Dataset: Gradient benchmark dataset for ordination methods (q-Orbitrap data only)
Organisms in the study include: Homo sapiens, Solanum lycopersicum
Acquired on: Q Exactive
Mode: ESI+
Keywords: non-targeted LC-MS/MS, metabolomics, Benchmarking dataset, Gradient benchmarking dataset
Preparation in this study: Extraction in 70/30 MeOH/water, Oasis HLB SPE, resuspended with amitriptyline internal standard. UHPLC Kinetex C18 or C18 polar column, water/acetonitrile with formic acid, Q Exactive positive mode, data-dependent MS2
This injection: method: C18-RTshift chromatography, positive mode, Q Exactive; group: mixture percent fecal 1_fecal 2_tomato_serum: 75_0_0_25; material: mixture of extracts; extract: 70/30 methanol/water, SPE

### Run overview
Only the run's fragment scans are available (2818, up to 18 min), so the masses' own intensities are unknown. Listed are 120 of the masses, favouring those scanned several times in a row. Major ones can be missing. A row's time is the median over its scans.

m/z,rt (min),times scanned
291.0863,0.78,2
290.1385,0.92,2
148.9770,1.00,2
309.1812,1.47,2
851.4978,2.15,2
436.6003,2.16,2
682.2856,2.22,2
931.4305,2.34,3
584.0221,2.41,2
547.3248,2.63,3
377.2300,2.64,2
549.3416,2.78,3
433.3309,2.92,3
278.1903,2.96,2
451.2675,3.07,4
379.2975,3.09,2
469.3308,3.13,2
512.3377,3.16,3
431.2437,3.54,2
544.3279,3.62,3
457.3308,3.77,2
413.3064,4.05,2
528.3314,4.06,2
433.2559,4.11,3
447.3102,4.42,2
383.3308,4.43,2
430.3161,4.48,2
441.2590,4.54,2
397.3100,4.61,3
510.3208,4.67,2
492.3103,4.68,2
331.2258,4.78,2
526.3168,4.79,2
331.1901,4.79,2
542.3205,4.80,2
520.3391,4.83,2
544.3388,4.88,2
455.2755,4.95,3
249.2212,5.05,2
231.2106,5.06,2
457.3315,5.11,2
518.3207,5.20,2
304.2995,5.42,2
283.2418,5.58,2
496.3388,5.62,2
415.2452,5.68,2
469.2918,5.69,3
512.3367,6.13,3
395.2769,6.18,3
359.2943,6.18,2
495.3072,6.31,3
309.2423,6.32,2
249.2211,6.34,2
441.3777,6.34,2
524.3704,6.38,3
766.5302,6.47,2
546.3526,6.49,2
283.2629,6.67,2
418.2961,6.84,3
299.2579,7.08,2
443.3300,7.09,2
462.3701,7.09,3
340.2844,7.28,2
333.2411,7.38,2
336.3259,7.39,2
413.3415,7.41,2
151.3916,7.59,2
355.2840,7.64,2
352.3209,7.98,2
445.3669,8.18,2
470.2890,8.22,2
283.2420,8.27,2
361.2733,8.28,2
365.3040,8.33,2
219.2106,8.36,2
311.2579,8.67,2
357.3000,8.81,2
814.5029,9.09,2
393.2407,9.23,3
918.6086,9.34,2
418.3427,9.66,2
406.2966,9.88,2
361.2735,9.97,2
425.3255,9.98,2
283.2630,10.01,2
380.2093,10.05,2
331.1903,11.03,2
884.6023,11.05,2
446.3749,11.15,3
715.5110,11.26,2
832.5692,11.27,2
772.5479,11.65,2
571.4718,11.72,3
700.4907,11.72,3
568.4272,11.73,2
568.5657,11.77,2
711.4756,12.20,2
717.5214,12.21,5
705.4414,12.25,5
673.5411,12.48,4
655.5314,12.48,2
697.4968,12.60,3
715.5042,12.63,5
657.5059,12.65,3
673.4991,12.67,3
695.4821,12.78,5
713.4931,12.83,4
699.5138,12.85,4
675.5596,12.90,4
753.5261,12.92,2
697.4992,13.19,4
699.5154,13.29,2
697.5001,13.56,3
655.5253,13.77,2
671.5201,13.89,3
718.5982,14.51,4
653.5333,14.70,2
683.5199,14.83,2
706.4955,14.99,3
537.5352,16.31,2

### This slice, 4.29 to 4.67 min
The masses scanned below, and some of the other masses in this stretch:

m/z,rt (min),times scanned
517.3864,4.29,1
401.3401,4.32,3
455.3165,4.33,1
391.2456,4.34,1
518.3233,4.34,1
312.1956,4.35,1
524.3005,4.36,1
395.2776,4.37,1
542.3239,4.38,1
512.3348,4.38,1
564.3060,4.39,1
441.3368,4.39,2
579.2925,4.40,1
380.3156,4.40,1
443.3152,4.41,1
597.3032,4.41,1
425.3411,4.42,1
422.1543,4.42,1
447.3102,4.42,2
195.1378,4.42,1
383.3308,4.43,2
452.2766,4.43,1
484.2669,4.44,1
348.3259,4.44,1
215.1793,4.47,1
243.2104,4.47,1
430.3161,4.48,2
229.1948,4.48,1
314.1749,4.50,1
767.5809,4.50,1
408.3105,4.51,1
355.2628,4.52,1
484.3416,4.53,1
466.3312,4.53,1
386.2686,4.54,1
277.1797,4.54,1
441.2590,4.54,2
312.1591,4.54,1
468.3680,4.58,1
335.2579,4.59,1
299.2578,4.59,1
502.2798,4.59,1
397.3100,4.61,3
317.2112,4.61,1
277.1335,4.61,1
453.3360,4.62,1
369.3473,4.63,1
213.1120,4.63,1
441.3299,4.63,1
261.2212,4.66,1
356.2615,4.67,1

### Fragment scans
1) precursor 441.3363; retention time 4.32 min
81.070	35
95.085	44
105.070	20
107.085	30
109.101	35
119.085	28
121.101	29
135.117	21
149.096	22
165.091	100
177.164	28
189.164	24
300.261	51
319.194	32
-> Fragments: 165.091 C10H13O2+, 109.101 C8H13+, 95.085 C7H11+, 81.070 C6H9+. The ion is C29H45O3+. Estimated probability 0.98.

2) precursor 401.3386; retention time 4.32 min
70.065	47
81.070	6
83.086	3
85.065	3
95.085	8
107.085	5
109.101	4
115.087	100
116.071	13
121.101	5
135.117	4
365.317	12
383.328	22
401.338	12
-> Assigned ions: 116.071 C5H10NO2+, 115.087 C5H11N2O+, 70.065 C4H8N+. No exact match. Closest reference: FA 17:1 amide of ornithine ([M+H]+ 383.3268), shifted by +18.0106 (+H2O). (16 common, 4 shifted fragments) Ion formula C22H45N2O4+. Likely change: water added: a hydrated form, or a less dehydrated ion of the same compound. The formula is firmer than the structure.

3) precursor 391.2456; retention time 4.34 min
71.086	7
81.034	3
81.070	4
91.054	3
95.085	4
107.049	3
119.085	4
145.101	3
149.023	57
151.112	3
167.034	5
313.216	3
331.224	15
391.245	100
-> Neutral losses: C2H4O2 to 331.224. Best ion formula, uncertain: C21H36NaO5+. Estimated probability 0.87.

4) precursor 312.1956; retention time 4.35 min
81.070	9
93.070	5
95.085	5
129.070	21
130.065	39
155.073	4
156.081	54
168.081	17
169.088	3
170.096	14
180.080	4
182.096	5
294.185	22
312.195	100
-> Fragment formulas: 294.185 C20H24NO+, 156.081 C11H10N+, 130.065 C9H8N+, 129.070 C10H9+. The ion is C20H26NO2+. Estimated probability 0.99.

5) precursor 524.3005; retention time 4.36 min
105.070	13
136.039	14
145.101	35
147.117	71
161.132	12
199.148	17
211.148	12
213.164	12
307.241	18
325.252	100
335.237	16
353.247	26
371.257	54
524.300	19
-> Fragments: 371.257 C24H35O3+, 325.252 C23H33O+, 147.117 C11H15+, 145.101 C11H13+. Precursor ion composition C31H42NO6+; no structure assigned.

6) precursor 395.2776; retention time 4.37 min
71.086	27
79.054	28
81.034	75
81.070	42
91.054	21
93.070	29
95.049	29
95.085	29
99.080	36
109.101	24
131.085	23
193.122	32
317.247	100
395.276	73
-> Low-mass fragments fit 99.080 C6H11O+, 95.085 C7H11+, 93.070 C7H9+, 81.070 C6H9+, 81.034 C5H5O+. No formula scored well. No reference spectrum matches. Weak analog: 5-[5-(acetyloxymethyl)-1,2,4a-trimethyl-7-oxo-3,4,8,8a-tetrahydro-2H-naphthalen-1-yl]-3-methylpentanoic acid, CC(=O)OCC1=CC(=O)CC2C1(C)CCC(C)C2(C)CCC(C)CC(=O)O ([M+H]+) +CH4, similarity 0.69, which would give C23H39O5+.

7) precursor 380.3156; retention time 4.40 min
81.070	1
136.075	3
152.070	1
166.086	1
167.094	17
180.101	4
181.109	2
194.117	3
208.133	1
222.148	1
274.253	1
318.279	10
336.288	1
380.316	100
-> Assigned ions: 318.279 C21H36NO+, 194.117 C11H16NO2+, 180.101 C10H14NO2+, 136.075 C8H10NO+. Best ion formula, uncertain: C23H42NO3+. Estimated probability 0.67.

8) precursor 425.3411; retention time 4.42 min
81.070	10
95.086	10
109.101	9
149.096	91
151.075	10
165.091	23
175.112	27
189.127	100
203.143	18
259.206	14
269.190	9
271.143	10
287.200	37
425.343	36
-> Peaks explained: 287.200 C19H27O2+, 189.127 C13H17O+, 175.112 C12H15O+, 149.096 C10H13O+. [M+H]+ of C29H44O2; a weak lead is alpha-Tocotrienol, CC(C)=CCCC(C)=CCCC(C)=CCCC1(C)CCc2c(C)c(O)c(C)c(C)c2O1 or something close to it. Estimated probability 0.51.
Structure candidates for C29H44O2 [M+H]+, most likely first: alpha-Tocotrienol, CC(C)=CCCC(C)=CCCC(C)=CCCC1(C)CCc2c(C)c(O)c(C)c(C)c2O1, p=0.27; CC(=CCCC(C)=CCCC(C)=CCCC1(C)CCc2c(C)cc(C)c(C)c2O1)CO (in silico), p=0.10; something else, p=0.63

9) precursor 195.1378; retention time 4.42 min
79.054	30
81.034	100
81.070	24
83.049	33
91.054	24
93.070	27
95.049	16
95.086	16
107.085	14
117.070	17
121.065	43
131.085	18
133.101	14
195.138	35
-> Assigned product ions: 121.065 C8H9O+, 81.034 C5H5O+. The ion is C12H19O2+. Estimated probability 1.00.

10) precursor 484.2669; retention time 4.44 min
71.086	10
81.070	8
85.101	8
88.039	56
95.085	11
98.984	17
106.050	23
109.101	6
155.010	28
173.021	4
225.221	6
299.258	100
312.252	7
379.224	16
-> Fragments: 299.258 C18H35O3+, 155.010 C3H8O5P+, 88.039 C3H6NO2+. Lipid LPS 15:0 (C21H42NO9P, [M+H]+); chains and positions are not fixed. Estimated probability 0.97.

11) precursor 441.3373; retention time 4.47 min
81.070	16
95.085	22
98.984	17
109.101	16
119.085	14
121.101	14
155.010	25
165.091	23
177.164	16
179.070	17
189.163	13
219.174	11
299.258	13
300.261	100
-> Assigned ions: 179.070 C10H11O3+, 165.091 C10H13O2+, 95.085 C7H11+. The ion is C29H45O3+. Estimated probability 0.98.

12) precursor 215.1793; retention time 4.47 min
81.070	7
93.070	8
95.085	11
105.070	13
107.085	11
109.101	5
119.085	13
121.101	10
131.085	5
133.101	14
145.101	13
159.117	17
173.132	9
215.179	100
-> Assigned product ions: 159.117 C12H15+, 145.101 C11H13+, 105.070 C8H9+. The ion is C16H23+. Estimated probability 1.00.

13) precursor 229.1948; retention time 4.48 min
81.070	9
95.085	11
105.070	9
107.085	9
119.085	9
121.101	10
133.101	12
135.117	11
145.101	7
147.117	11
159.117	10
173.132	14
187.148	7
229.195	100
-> Fragment formulas: 173.132 C13H17+, 159.117 C12H15+, 147.117 C11H15+, 119.085 C9H11+, 107.085 C8H11+, 95.085 C7H11+. The ion is C17H25+. Estimated probability 0.99.

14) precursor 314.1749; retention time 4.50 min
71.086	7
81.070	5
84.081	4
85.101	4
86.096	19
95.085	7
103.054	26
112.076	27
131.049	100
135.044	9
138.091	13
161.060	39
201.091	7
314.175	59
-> Peaks explained: 161.060 C10H9O2+, 131.049 C9H7O+, 112.076 C6H10NO+. The ion is C19H24NO3+. Estimated probability 1.00. Class: Benzodioxoles.

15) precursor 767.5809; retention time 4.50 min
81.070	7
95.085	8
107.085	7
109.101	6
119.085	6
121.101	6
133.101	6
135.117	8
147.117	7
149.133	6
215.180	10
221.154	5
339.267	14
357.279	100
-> Assigned product ions: 357.279 C24H37O2+, 339.267 C24H35O+, 215.180 C16H23+, 95.085 C7H11+. [M+H]+ of C48H78O7; a weak lead is CC(CCC(=O)OC1CCC2(C)C(CCC3C2CC(O)C2(C)C(C(C)CCC(=O)O)CCC32)C1)C1CCC2C3CCC4CC(O)CCC4(C)C3CC(O)C12C or something close to it. Estimated probability 0.51. Class: Steroids and steroid derivatives.

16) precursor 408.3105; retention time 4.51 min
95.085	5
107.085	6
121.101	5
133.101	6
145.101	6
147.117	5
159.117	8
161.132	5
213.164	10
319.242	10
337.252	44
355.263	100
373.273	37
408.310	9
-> The ion is C24H42NO4+. Estimated probability 1.00.

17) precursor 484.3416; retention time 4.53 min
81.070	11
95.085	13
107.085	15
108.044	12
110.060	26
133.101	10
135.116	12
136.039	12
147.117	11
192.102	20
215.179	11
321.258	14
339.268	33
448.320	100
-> Assigned product ions: 448.320 C30H42NO2+, 339.268 C24H35O+, 321.258 C24H33+, 192.102 C11H14NO2+, 110.060 C6H8NO+, 107.085 C8H11+. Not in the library, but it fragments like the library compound (CC(CCC(=O)Oc1ccc(O)cc1)C1CCC2C3C(O)CC4CC(O)CCC4(C)C3CCC12C) offset by -0.9840 = +HN -O. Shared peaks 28, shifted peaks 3. Formula C30H45NO4, [M+H]+. The formula is firmer than the structure.

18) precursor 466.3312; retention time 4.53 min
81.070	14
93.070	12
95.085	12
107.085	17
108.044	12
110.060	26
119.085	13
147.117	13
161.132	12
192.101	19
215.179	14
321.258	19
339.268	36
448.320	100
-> Elutes with scan 17, and the two masses fit one molecule, C30H45NO4, as [M+H]+ there and [M+H-H2O]+ here. The ion is then C30H44NO3+.

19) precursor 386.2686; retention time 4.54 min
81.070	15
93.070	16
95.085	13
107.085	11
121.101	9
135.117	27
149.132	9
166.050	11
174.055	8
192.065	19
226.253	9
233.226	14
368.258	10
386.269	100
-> Assigned ions: 233.226 C17H29+, 192.065 C10H10NO3+, 107.085 C8H11+, 95.085 C7H11+, 93.070 C7H9+, 81.070 C6H9+. The ion is C24H36NO3+. Estimated probability 0.98.

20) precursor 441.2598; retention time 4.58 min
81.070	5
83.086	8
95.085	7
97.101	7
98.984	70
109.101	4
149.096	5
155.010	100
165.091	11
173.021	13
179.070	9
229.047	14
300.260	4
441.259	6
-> Peaks explained: 229.047 C6H14O7P+, 173.021 C3H10O6P+, 155.010 C3H8O5P+, 98.984 H4O4P+. Probably LPG O-14:1, C20H41O8P, as [M+H]+. Estimated probability 0.78.

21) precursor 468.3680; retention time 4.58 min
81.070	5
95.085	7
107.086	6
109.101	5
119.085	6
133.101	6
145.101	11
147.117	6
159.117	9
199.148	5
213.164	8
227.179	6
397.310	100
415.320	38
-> Peaks explained: 415.320 C27H43O3+, 397.310 C27H41O2+, 145.101 C11H13+. trihydroxycholestanoic acid, C27H46O5, [M+NH4]+, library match (level 2). SMILES CC(CCCC(C)C1CCC2C3C(O)CC4CC(O)CCC4(C)C3CC(O)C12C)C(=O)O Regioisomers cannot be ruled out by MS2.

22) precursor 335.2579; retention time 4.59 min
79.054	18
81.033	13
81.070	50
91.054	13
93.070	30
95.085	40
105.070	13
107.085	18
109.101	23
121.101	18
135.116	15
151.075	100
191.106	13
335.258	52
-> Fragments: 151.075 C9H11O2+, 81.070 C6H9+. A weak lead: MG 18:3, C21H36O4, [M+H-H2O]+. Estimated probability 0.66.

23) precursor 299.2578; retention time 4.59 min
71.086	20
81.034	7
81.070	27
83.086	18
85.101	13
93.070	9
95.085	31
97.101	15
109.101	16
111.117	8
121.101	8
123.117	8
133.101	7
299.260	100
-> Fragment formulas: 95.085 C7H11+, 83.086 C6H11+, 81.070 C6H9+, 71.086 C5H11+. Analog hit: FA 18:2;O | [M+H]+ | delta +2.0157 | +H2. (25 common, 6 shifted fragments) Formula C18H34O3, [M+H]+. The scaffold is a hypothesis.

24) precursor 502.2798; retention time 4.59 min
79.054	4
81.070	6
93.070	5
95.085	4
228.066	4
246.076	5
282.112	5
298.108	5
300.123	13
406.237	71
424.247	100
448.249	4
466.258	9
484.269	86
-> Assigned product ions: 484.269 C28H38NO6+, 466.258 C28H36NO5+, 424.247 C26H34NO4+, 406.237 C26H32NO3+, 300.123 C17H18NO4+, 81.070 C6H9+. The ion is C28H40NO7+. Estimated probability 1.00.

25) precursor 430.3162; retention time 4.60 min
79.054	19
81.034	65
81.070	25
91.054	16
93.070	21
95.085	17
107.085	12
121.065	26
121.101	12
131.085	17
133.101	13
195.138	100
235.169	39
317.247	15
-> Assigned ions: 235.169 C15H23O2+, 195.138 C12H19O2+, 121.065 C8H9O+, 93.070 C7H9+, 81.070 C6H9+, 81.034 C5H5O+. Best ion formula, uncertain: C23H44NO6+. Estimated probability 0.63.

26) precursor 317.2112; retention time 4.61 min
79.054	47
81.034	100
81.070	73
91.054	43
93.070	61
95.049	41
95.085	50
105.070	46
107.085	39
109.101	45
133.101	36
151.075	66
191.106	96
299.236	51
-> Fragments: 191.106 C12H15O2+, 151.075 C9H11O2+, 81.070 C6H9+, 81.034 C5H5O+. C20H29O3+; most likely C20H28O3 as [M+H]+. No structure assigned. Estimated probability 0.82.
Structure candidates for C20H28O3 [M+H]+, most likely first: Hardwickic acid, CC1CCC2(C)C(C(=O)O)=CCCC2C1(C)CCc1ccoc1, p=0.15; CC1=CCCC2C1(C)CCC(C(=O)O)C2(C)CCc1ccoc1, p=0.09; C=C1CCC2C(C)(C(=O)O)CCCC2(C)C1CCc1ccoc1, p=0.07; CC1=CCCC2C1(C(=O)O)CCC(C)C2(C)CCc1ccoc1, p=0.05; something else, p=0.64

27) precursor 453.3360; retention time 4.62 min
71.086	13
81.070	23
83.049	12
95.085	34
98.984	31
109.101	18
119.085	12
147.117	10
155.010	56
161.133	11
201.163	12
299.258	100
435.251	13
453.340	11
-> Fragments: 299.258 C18H35O3+, 95.085 C7H11+, 81.070 C6H9+. The ion is C30H45O3+. Estimated probability 0.93.
Structure candidates for C30H46O4 [M+H-H2O]+, most likely first: enoxolone, CC1(C(=O)O)CCC2(C)CCC3(C)C(=CC(=O)C4C5(C)CCC(O)C(C)(C)C5CCC43C)C2C1, p=0.11; something else, p=0.89

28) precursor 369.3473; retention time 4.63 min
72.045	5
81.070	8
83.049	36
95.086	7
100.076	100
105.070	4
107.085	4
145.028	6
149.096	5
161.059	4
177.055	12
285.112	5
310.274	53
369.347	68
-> The ion is C22H45N2O2+. Estimated probability 0.98.

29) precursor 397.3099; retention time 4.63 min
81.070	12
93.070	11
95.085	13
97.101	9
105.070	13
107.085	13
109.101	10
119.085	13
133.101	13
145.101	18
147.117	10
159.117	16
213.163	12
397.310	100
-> Peaks explained: 159.117 C12H15+, 145.101 C11H13+, 119.085 C9H11+, 107.085 C8H11+. The ion is C27H41O2+. Estimated probability 1.00.

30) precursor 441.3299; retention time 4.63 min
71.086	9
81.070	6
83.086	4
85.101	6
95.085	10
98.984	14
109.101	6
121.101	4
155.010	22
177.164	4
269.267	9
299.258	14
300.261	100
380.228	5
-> Low-mass fragments fit 109.101 C8H13+, 95.085 C7H11+, 85.101 C6H13+, 81.070 C6H9+, 71.086 C5H11+. No formula scored well. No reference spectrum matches.

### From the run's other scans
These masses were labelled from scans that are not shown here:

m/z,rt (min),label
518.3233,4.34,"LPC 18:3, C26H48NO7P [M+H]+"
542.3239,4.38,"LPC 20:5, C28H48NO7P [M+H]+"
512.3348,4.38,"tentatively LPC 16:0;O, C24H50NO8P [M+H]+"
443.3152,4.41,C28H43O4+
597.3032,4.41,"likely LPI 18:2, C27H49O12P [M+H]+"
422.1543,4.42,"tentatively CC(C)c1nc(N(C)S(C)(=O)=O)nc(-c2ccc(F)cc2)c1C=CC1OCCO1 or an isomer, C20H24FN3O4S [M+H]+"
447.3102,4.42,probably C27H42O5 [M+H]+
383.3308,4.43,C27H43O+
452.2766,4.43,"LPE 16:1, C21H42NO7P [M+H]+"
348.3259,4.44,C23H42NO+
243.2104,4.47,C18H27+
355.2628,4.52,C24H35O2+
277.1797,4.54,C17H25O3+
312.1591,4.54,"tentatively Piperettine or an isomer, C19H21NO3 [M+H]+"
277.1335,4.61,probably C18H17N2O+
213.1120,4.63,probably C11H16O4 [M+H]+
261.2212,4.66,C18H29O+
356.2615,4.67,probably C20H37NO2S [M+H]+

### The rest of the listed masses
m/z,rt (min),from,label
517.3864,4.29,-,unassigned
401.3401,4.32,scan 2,C22H45N2O4+
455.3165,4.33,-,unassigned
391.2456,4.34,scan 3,tentatively C21H36NaO5+
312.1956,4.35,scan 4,C20H26NO2+
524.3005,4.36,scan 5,C31H42NO6+
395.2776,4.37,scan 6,unassigned
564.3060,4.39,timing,probably [M+Na]+ of the molecule that gives 542.3239 (LPC 20:5)
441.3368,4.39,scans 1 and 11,C29H45O3+
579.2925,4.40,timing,probably [M+H-H2O]+ of the molecule that gives 597.3032 (likely LPI 18:2)
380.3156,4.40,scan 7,tentatively C23H42NO3+
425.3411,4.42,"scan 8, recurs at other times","tentatively alpha-Tocotrienol or an isomer, C29H44O2 [M+H]+ (perhaps background, or a peak's tail)"
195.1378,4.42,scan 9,C12H19O2+
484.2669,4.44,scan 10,"LPS 15:0, C21H42NO9P [M+H]+"
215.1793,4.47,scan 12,C16H23+
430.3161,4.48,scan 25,tentatively C23H44NO6+
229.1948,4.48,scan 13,C17H25+
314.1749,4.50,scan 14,C19H24NO3+
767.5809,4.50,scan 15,"tentatively CC(CCC(=O)OC1CCC2(C)C(CCC3C2CC(O)C2(C)C(C(C)CCC(=O)O)CCC32)C1)C1CCC2C3CCC4CC(O)CCC4(C)C3CC(O)C12C or an isomer, C48H78O7 [M+H]+"
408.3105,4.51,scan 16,C24H42NO4+
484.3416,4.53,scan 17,probably C30H45NO4 [M+H]+
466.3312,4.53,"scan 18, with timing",probably [M+H-H2O]+ of the molecule that gives 484.3416 (C30H45NO4)
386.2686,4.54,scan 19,C24H36NO3+
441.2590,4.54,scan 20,"likely LPG O-14:1, C20H41O8P [M+H]+"
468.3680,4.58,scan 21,"putatively trihydroxycholestanoic acid, C27H46O5 [M+NH4]+"
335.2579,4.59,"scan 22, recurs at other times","tentatively MG 18:3, C21H36O4 [M+H-H2O]+ (perhaps background, or a peak's tail)"
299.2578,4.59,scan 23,probably C18H34O3 [M+H]+
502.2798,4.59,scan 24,C28H40NO7+
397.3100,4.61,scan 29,C27H41O2+
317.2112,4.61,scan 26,probably C20H28O3 [M+H]+
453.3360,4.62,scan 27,C30H45O3+
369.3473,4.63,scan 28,C22H45N2O2+
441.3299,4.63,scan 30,unassigned

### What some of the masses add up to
- At 4.38 min, 2 masses probably come from one molecule, LPC 20:5 (C28H48NO7P): 542.3239 [M+H]+ and 564.3060 [M+Na]+.
- At 4.41 min, 2 masses probably come from one molecule, likely LPI 18:2 (C27H49O12P): 597.3032 [M+H]+ and 579.2925 [M+H-H2O]+.
- At 4.53 min, 2 masses probably come from one molecule, C30H45NO4: 484.3416 [M+H]+ and 466.3312 [M+H-H2O]+.